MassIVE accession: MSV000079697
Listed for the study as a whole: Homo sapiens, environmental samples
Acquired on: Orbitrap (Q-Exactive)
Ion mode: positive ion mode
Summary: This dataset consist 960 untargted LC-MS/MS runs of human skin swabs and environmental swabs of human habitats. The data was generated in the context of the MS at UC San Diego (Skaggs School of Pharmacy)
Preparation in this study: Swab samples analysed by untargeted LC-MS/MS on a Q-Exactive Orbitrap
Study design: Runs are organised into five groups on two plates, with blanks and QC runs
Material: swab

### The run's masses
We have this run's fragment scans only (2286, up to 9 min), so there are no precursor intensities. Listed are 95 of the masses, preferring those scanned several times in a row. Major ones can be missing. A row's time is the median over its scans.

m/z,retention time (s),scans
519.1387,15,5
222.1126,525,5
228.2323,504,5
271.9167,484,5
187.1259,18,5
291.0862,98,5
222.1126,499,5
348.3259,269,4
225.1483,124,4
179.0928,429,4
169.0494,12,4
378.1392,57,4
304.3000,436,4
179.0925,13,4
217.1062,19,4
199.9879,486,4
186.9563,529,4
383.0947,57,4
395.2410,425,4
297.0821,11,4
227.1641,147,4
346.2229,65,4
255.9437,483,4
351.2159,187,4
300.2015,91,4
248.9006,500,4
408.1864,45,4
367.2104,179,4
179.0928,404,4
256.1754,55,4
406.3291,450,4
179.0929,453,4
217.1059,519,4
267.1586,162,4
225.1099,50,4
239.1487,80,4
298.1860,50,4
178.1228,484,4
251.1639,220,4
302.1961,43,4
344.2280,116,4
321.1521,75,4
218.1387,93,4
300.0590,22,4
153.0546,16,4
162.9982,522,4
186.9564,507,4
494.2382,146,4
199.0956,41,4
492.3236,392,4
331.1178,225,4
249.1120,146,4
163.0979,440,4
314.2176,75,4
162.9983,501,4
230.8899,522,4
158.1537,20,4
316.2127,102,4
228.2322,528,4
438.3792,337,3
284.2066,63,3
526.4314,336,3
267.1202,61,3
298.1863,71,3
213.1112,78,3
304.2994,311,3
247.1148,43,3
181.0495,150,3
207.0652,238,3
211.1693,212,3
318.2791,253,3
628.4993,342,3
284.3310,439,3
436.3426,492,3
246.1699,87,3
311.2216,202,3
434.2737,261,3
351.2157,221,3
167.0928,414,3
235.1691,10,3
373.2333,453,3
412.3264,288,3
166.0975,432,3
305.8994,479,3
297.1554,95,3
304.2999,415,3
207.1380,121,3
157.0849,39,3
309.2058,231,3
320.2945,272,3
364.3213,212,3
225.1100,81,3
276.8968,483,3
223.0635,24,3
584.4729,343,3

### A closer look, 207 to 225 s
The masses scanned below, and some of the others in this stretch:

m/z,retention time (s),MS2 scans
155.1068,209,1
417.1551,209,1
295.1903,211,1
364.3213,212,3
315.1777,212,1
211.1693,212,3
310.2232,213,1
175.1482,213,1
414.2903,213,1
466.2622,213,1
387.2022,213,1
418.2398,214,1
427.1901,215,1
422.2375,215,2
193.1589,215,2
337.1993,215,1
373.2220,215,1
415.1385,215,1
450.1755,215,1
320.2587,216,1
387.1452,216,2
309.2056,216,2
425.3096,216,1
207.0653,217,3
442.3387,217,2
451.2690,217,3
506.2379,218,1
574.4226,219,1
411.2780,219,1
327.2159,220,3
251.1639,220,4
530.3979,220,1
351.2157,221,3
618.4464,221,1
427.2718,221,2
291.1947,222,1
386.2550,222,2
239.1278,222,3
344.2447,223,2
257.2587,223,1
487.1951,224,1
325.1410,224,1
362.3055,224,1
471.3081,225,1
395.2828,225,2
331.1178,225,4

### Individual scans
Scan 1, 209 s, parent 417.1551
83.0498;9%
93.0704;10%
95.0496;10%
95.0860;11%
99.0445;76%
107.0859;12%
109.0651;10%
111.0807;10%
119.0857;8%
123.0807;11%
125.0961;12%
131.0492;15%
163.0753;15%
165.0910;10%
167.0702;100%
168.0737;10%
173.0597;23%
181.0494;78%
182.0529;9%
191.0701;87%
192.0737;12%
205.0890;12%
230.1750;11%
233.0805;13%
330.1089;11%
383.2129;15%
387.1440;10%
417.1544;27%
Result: Composition C22H25O8+; not identified further. Confidence 0.96.
Peak formulas, by exact mass:
  417.1544: C22H25O8+ precursor
  387.1440: C21H23O7+
  330.1089: C18H18O6+•
  233.0805: C13H13O4+
  191.0701: C11H11O3+
  181.0494: C9H9O4+
  173.0597: C11H9O2+
  167.0702: C9H11O3+
  165.0910: C10H13O2+
  163.0753: C10H11O2+
  131.0492: C9H7O+
  125.0961: C8H13O+
  123.0807: C8H11O+
  119.0857: C9H11+
  111.0807: C7H11O+
  109.0651: C7H9O+
  107.0859: C8H11+
  99.0445: C5H7O2+
  95.0860: C7H11+
  95.0496: C6H7O+
  93.0704: C7H9+
  83.0498: C5H7O+

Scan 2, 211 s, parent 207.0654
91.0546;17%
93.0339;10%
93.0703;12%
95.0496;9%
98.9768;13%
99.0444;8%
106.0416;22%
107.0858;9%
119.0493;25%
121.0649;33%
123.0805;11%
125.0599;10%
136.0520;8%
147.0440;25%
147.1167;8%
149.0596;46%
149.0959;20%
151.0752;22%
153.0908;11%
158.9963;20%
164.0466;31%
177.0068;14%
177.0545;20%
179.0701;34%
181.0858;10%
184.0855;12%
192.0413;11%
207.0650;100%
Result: Composition C11H11O4+; not identified further. Confidence 1.00.
Chance of each structure:
  4-(hydroxymethyl)-5,7-dimethoxy-3H-2-benzofuran-1-one, COc1cc(OC)c2c(c1CO)COC2=O as [M+H-H2O]+: 0.07
  5,7-dimethoxy-1-benzofuran-2-carbaldehyde, COc1cc(OC)c2oc(C=O)cc2c1 as [M+H]+: 0.04
  something else: 0.89
Peak formulas, by exact mass:
  207.0650: C11H11O4+ precursor
  192.0413: C10H8O4+•
  179.0701: C10H11O3+
  177.0545: C10H9O3+
  164.0466: C9H8O3+•
  151.0752: C9H11O2+
  149.0596: C9H9O2+
  147.0440: C9H7O2+
  136.0520: C8H8O2+•
  125.0599: C7H9O2+
  123.0805: C8H11O+
  121.0649: C8H9O+
  119.0493: C8H7O+
  107.0858: C8H11+
  106.0416: C7H6O+•
  99.0444: C5H7O2+
  95.0496: C6H7O+
  93.0703: C7H9+
  93.0339: C6H5O+
  91.0546: C7H7+

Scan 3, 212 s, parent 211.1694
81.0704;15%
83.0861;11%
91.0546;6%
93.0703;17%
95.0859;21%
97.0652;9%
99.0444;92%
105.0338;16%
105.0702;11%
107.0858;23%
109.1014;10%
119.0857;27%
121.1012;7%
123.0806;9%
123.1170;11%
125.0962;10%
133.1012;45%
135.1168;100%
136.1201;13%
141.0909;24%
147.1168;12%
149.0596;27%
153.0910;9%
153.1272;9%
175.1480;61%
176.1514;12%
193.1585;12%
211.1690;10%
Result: C13H23O2+; most likely C13H22O2 as [M+H]+. No structure assigned. Confidence 0.96.
Peak formulas, by exact mass:
  211.1690: C13H23O2+ precursor
  193.1585: C13H21O+
  175.1480: C13H19+
  153.1272: C10H17O+
  153.0910: C9H13O2+
  147.1168: C11H15+
  141.0909: C8H13O2+
  135.1168: C10H15+
  125.0962: C8H13O+
  123.1170: C9H15+
  123.0806: C8H11O+
  121.1012: C9H13+
  109.1014: C8H13+
  107.0858: C8H11+
  105.0702: C8H9+
  99.0444: C5H7O2+
  97.0652: C6H9O+
  95.0859: C7H11+
  93.0703: C7H9+
  91.0546: C7H7+
  83.0861: C6H11+
  81.0704: C6H9+

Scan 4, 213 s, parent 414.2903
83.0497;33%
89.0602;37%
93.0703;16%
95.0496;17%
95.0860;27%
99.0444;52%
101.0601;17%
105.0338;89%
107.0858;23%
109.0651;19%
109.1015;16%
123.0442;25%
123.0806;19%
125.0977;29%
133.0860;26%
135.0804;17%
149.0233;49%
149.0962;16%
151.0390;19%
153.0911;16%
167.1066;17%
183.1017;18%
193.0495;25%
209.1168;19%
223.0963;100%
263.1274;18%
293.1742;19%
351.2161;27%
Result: Low-mass fragments fit 149.0962 C10H13O+, 135.0804 C9H11O+, 123.0806 C8H11O+, 123.0442 C7H7O2+, 109.1015 C8H13+, 109.0651 C7H9O+, 107.0858 C8H11+, 101.0601 C5H9O2+, 99.0444 C5H7O2+, 95.0860 C7H11+, 95.0496 C6H7O+, 93.0703 C7H9+, 89.0602 C4H9O2+, 83.0497 C5H7O+. Commonly read as 89.0602 (polyethylene glycol unit), though other structures fit.

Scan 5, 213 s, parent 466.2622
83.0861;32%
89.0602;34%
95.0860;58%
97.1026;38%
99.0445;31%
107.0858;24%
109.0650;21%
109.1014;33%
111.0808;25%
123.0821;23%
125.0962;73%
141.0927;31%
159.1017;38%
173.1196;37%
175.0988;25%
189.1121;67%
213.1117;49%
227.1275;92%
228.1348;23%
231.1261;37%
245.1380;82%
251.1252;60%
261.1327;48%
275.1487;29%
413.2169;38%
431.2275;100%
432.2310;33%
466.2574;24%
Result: Best ion formula, uncertain: C21H40NO10+. Confidence 0.82.
Peak formulas, by exact mass:
  431.2275: C21H35O9+
  413.2169: C21H33O8+
  275.1487: C13H23O6+
  261.1327: C12H21O6+
  245.1380: C12H21O5+
  231.1261: C14H17NO2+•
  227.1275: C12H19O4+
  213.1117: C11H17O4+
  189.1121: C9H17O4+
  175.0988: C11H13NO+•
  173.1196: C12H15N+•
  159.1017: C8H15O3+
  125.0962: C8H13O+
  111.0808: C7H11O+
  109.1014: C8H13+
  109.0650: C7H9O+
  107.0858: C8H11+
  99.0445: C5H7O2+
  95.0860: C7H11+
  89.0602: C4H9O2+
  83.0861: C6H11+

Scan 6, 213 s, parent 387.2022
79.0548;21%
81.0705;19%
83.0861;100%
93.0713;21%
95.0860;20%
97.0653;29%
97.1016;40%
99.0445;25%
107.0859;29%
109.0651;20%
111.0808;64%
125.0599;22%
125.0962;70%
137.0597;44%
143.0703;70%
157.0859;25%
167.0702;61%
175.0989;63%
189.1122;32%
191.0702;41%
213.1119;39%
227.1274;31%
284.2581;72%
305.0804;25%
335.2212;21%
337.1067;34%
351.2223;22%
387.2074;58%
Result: Low-mass fragments fit 157.0859 C8H13O3+, 143.0703 C7H11O3+, 125.0962 C8H13O+, 125.0599 C7H9O2+, 111.0808 C7H11O+, 109.0651 C7H9O+, 107.0859 C8H11+, 99.0445 C5H7O2+, 97.1016 C7H13+, 97.0653 C6H9O+, 95.0860 C7H11+, 83.0861 C6H11+, 81.0705 C6H9+, 79.0548 C6H7+.

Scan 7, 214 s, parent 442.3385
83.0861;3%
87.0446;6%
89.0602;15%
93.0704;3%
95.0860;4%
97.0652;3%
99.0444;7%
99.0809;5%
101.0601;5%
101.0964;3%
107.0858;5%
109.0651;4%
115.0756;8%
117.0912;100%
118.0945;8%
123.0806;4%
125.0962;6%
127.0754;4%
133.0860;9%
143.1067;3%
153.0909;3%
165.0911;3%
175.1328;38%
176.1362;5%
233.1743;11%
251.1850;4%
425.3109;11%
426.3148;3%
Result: [M+NH4]+ of C21H44O8; probably PPG (7), CC(O)COC(C)COC(C)COC(C)COC(C)COC(C)COC(C)CO or a near isomer. Confidence 0.80.
Chance of each structure for C21H44O8 [M+NH4]+:
  PPG (7), CC(O)COC(C)COC(C)COC(C)COC(C)COC(C)COC(C)CO: 0.44
  OCCCOCCCOCCCOCCCOCCCOCCCOCCCO: 0.10
  CC(O)COCC(C)OCC(C)OCC(C)OCC(C)OCC(C)OCC(C)O: 0.07
  something else: 0.39
Peak formulas, by exact mass:
  425.3109: C21H45O8+
  251.1850: C12H27O5+
  233.1743: C12H25O4+
  175.1328: C9H19O3+
  125.0962: C8H13O+
  123.0806: C8H11O+
  117.0912: C6H13O2+
  115.0756: C6H11O2+
  107.0858: C8H11+
  101.0601: C5H9O2+
  99.0809: C6H11O+
  99.0444: C5H7O2+
  95.0860: C7H11+
  89.0602: C4H9O2+
  87.0446: C4H7O2+

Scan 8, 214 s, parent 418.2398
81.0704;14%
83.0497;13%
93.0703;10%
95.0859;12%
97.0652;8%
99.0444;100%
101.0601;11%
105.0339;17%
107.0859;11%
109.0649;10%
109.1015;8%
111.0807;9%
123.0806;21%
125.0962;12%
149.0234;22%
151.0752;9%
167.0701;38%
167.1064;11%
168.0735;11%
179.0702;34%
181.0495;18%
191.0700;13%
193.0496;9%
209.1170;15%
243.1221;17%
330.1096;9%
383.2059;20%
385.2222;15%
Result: Low-mass fragments fit 125.0962 C8H13O+, 123.0806 C8H11O+, 111.0807 C7H11O+, 109.1015 C8H13+, 109.0649 C7H9O+, 107.0859 C8H11+, 101.0601 C5H9O2+, 99.0444 C5H7O2+, 97.0652 C6H9O+, 95.0859 C7H11+, 93.0703 C7H9+, 83.0497 C5H7O+, 81.0704 C6H9+.

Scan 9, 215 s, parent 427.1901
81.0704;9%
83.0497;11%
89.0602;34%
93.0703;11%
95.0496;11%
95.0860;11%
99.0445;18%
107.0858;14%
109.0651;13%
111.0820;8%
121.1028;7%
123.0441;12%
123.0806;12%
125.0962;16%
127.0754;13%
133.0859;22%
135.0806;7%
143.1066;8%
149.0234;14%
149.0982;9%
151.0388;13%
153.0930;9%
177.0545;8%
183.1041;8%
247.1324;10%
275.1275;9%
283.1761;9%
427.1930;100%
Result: Low-mass fragments fit 143.1066 C8H15O2+, 135.0806 C9H11O+, 127.0754 C7H11O2+, 125.0962 C8H13O+, 123.0806 C8H11O+, 123.0441 C7H7O2+, 109.0651 C7H9O+, 107.0858 C8H11+, 99.0445 C5H7O2+, 95.0860 C7H11+, 95.0496 C6H7O+, 93.0703 C7H9+, 89.0602 C4H9O2+, 83.0497 C5H7O+, 81.0704 C6H9+. Commonly read as 89.0602 (polyethylene glycol unit), though other structures fit.

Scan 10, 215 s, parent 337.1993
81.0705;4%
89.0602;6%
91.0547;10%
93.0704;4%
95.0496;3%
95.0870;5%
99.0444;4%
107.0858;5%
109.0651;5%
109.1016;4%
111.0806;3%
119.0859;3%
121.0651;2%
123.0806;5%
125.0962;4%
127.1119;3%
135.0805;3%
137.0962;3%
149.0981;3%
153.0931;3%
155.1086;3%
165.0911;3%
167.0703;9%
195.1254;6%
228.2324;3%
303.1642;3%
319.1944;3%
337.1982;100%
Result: Low-mass fragments fit 137.0962 C9H13O+, 135.0805 C9H11O+, 127.1119 C8H15O+, 125.0962 C8H13O+, 123.0806 C8H11O+, 121.0651 C8H9O+, 119.0859 C9H11+, 111.0806 C7H11O+, 109.1016 C8H13+, 109.0651 C7H9O+, 107.0858 C8H11+, 99.0444 C5H7O2+, 95.0496 C6H7O+, 93.0704 C7H9+, 91.0547 C7H7+, 89.0602 C4H9O2+, 81.0705 C6H9+. Commonly read as 91.0547 (benzyl or tropylium), 89.0602 (polyethylene glycol unit), though other structures fit.

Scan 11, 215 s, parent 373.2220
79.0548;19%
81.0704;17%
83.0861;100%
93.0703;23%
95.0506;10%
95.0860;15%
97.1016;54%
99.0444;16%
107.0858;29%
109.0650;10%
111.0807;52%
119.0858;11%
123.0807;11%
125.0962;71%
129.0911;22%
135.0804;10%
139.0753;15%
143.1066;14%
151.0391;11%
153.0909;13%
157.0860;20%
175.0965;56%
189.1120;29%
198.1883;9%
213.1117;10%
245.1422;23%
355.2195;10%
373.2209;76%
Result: Tentative formulas, best first: C19H33O7+, score 0.87. The first would be C19H32O7 as [M+H]+. Assuming C19H33O7+: assigned ions: 213.1117 C11H17O4+, 189.1120 C9H17O4+, 175.0965 C8H15O4+, 157.0860 C8H13O3+, 153.0909 C9H13O2+, 151.0391 C8H7O3+, 143.1066 C8H15O2+, 139.0753 C8H11O2+, 135.0804 C9H11O+, 129.0911 C7H13O2+, 125.0962 C8H13O+, 123.0807 C8H11O+, 119.0858 C9H11+, 111.0807 C7H11O+, 109.0650 C7H9O+, 107.0858 C8H11+, 99.0444 C5H7O2+, 97.1016 C7H13+, 95.0860 C7H11+, 93.0703 C7H9+, 83.0861 C6H11+, 81.0704 C6H9+, 79.0548 C6H7+.

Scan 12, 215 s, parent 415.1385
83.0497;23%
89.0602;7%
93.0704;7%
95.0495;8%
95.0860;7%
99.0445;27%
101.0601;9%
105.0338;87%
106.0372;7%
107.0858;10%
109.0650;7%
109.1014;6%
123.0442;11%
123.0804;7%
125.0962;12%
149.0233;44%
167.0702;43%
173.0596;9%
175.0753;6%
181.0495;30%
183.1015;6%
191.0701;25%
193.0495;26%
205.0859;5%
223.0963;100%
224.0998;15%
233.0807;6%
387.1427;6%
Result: C22H23O8+; most likely C22H22O8 as [M+H]+. No structure assigned. Confidence 0.81.
Chance of each structure for C22H22O8 [M+H]+:
  O=C(OCC1OCOC2C(COC(=O)c3ccccc3)OCOC12)c1ccccc1: 0.14
  O=C(OCC1OCOC1C1OCOC1COC(=O)c1ccccc1)c1ccccc1: 0.07
  something else: 0.79
Peak formulas, by exact mass:
  387.1427: C21H23O7+
  233.0807: C13H13O4+
  223.0963: C12H15O4+
  205.0859: C12H13O3+
  193.0495: C10H9O4+
  191.0701: C11H11O3+
  183.1015: C10H15O3+
  181.0495: C9H9O4+
  175.0753: C11H11O2+
  173.0596: C11H9O2+
  167.0702: C9H11O3+
  149.0233: C8H5O3+
  125.0962: C8H13O+
  123.0804: C8H11O+
  123.0442: C7H7O2+
  109.1014: C8H13+
  109.0650: C7H9O+
  107.0858: C8H11+
  105.0338: C7H5O+
  101.0601: C5H9O2+
  99.0445: C5H7O2+
  95.0860: C7H11+
  95.0495: C6H7O+
  93.0704: C7H9+
  89.0602: C4H9O2+
  83.0497: C5H7O+

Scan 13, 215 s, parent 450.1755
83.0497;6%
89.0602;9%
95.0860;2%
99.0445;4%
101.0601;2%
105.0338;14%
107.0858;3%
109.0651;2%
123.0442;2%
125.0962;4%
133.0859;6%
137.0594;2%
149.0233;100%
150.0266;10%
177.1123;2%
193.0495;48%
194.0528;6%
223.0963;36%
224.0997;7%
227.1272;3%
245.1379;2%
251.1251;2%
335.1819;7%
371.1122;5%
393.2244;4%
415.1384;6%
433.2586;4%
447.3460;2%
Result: Low-mass fragments fit 89.0602 C4H9O2+, 83.0497 C5H7O+.

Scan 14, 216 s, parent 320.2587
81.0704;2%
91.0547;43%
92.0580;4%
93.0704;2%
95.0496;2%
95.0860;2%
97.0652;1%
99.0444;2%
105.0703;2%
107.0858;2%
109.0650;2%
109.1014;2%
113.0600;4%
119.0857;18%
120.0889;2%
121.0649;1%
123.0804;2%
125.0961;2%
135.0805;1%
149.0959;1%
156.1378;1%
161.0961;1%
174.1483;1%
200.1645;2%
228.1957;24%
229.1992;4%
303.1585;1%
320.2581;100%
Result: C20H34NO2+; most likely C20H34NO2 as [M]+. No structure assigned. Confidence 0.92.
Chance of each structure for C20H34NO2 [M]+:
  C[N+](C)(CCCCCCCCCCC(=O)O)Cc1ccccc1 (in silico): 0.21
  something else: 0.79
Peak formulas, by exact mass:
  320.2581: C20H34NO2+ precursor
  228.1957: C13H26NO2+
  200.1645: C11H22NO2+
  125.0961: C8H13O+
  119.0857: C9H11+
  113.0600: C6H9O2+
  109.0650: C7H9O+
  107.0858: C8H11+
  99.0444: C5H7O2+
  95.0860: C7H11+
  95.0496: C6H7O+
  91.0547: C7H7+
  81.0704: C6H9+

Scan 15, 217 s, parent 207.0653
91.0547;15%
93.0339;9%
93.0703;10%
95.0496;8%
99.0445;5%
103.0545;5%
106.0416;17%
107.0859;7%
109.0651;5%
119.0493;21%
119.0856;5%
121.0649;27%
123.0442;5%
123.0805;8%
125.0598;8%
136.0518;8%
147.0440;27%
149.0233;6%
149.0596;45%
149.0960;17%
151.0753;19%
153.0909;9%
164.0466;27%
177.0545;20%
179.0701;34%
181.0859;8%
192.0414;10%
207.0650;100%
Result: Composition C11H11O4+; not identified further. Confidence 1.00.
Peak formulas, by exact mass:
  207.0650: C11H11O4+ precursor
  192.0414: C10H8O4+•
  179.0701: C10H11O3+
  177.0545: C10H9O3+
  164.0466: C9H8O3+•
  151.0753: C9H11O2+
  149.0596: C9H9O2+
  149.0233: C8H5O3+
  147.0440: C9H7O2+
  136.0518: C8H8O2+•
  125.0598: C7H9O2+
  123.0805: C8H11O+
  123.0442: C7H7O2+
  121.0649: C8H9O+
  119.0856: C9H11+
  119.0493: C8H7O+
  109.0651: C7H9O+
  107.0859: C8H11+
  106.0416: C7H6O+•
  103.0545: C8H7+
  99.0445: C5H7O2+
  95.0496: C6H7O+
  93.0703: C7H9+
  93.0339: C6H5O+
  91.0547: C7H7+

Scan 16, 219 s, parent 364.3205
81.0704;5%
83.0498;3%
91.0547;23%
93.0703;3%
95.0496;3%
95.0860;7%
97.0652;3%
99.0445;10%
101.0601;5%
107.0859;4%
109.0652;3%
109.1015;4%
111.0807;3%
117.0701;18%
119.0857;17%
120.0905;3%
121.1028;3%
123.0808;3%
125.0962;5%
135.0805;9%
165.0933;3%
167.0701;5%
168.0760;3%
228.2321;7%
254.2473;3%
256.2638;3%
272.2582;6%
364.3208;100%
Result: Best ion formula, uncertain: C23H42NO2+. Confidence 0.77.
Peak formulas, by exact mass:
  364.3208: C23H42NO2+ precursor
  272.2582: C16H34NO2+
  256.2638: C16H34NO+
  254.2473: C16H32NO+
  228.2321: C14H30NO+
  135.0805: C9H11O+
  125.0962: C8H13O+
  123.0808: C8H11O+
  119.0857: C9H11+
  117.0701: C9H9+
  111.0807: C7H11O+
  109.1015: C8H13+
  109.0652: C7H9O+
  107.0859: C8H11+
  101.0601: C5H9O2+
  99.0445: C5H7O2+
  97.0652: C6H9O+
  95.0860: C7H11+
  95.0496: C6H7O+
  93.0703: C7H9+
  91.0547: C7H7+
  83.0498: C5H7O+
  81.0704: C6H9+

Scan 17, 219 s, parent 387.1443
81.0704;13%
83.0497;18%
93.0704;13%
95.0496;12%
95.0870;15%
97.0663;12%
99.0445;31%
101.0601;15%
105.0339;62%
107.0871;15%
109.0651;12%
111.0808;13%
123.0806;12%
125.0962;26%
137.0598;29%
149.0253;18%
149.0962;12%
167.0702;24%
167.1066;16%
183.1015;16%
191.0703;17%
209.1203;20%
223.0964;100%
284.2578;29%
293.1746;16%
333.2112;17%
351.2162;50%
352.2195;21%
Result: Composition C21H23O7+; not identified further. A better scan would help confirm this. Confidence 0.98.
Peak formulas, by exact mass:
  223.0964: C12H15O4+
  191.0703: C11H11O3+
  183.1015: C10H15O3+
  167.1066: C10H15O2+
  167.0702: C9H11O3+
  149.0962: C10H13O+
  137.0598: C8H9O2+
  125.0962: C8H13O+
  123.0806: C8H11O+
  111.0808: C7H11O+
  109.0651: C7H9O+
  105.0339: C7H5O+
  101.0601: C5H9O2+
  99.0445: C5H7O2+
  95.0496: C6H7O+
  93.0704: C7H9+
  83.0497: C5H7O+
  81.0704: C6H9+

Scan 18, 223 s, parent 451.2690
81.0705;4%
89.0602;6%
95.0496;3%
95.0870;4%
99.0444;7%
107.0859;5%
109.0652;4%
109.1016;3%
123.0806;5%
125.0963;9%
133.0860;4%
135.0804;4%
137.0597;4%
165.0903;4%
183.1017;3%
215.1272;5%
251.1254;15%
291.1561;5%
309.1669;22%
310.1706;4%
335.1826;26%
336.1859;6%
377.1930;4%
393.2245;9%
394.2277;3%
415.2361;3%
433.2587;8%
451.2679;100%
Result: Neutral losses: H2O to 433.2587. Low-mass fragments fit 135.0804 C9H11O+, 125.0963 C8H13O+, 123.0806 C8H11O+, 109.1016 C8H13+, 109.0652 C7H9O+, 107.0859 C8H11+, 99.0444 C5H7O2+, 95.0496 C6H7O+, 89.0602 C4H9O2+, 81.0705 C6H9+. Commonly read as 89.0602 (polyethylene glycol unit), though other structures fit.

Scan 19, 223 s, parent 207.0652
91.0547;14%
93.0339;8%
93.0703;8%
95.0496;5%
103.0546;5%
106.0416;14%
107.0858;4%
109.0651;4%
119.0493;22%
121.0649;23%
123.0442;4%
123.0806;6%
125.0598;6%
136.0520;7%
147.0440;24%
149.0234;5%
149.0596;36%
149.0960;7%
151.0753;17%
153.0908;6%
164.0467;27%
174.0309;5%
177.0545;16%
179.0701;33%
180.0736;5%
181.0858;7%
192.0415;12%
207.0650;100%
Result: Composition C11H11O4+; not identified further. Confidence 1.00.
Peak formulas, by exact mass:
  207.0650: C11H11O4+ precursor
  192.0415: C10H8O4+•
  179.0701: C10H11O3+
  177.0545: C10H9O3+
  174.0309: C10H6O3+•
  164.0467: C9H8O3+•
  151.0753: C9H11O2+
  149.0596: C9H9O2+
  149.0234: C8H5O3+
  147.0440: C9H7O2+
  136.0520: C8H8O2+•
  125.0598: C7H9O2+
  123.0806: C8H11O+
  123.0442: C7H7O2+
  121.0649: C8H9O+
  119.0493: C8H7O+
  109.0651: C7H9O+
  107.0858: C8H11+
  106.0416: C7H6O+•
  103.0546: C8H7+
  95.0496: C6H7O+
  93.0703: C7H9+
  93.0339: C6H5O+
  91.0547: C7H7+

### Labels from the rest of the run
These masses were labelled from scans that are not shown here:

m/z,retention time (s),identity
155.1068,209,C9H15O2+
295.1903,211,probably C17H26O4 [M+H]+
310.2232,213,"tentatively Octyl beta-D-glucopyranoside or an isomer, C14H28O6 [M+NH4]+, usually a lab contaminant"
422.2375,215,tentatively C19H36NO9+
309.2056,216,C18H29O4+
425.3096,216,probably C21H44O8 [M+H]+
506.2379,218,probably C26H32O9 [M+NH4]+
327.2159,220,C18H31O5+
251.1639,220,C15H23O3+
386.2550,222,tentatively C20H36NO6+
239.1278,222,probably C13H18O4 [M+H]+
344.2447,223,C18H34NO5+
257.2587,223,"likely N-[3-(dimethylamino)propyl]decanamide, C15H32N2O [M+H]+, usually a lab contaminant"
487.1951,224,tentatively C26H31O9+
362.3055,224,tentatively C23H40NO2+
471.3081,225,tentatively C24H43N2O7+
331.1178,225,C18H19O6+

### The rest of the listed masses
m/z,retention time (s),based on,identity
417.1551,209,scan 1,C22H25O8+
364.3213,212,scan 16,tentatively C23H42NO2+
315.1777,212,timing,"probably [M+Na]+ of the molecule that gives 310.2232 (tentatively Octyl beta-D-glucopyranoside or an isomer), usually a lab contaminant"
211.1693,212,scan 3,probably C13H22O2 [M+H]+
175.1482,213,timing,probably [M+H-2H2O]+ of the molecule that gives 211.1693 (C13H22O2)
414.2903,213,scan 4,unknown
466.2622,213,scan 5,tentatively C21H40NO10+
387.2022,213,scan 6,unknown
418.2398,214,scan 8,unknown
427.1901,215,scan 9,unknown
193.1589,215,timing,probably [M+H-H2O]+ of the molecule that gives 211.1693 (C13H22O2)
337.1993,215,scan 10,unknown
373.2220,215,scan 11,unknown
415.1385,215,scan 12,probably C22H22O8 [M+H]+
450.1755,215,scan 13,unknown
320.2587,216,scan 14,probably C20H34NO2 [M]+
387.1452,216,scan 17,probably C21H23O7+
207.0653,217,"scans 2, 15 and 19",C11H11O4+
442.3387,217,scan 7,"likely PPG (7) or an isomer, C21H44O8 [M+NH4]+, usually a lab contaminant"
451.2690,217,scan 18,unknown
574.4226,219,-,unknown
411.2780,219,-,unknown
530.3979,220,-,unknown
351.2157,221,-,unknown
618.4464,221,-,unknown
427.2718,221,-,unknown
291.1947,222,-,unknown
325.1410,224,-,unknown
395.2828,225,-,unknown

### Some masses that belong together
- At 212 s, 3 masses probably come from one molecule, C13H22O2: 211.1693 [M+H]+, 193.1589 [M+H-H2O]+ and 175.1482 [M+H-2H2O]+.
- At 213 s, 2 masses probably come from one molecule, tentatively Octyl beta-D-glucopyranoside or an isomer (C14H28O6), usually a lab contaminant: 310.2232 [M+NH4]+ and 315.1777 [M+Na]+.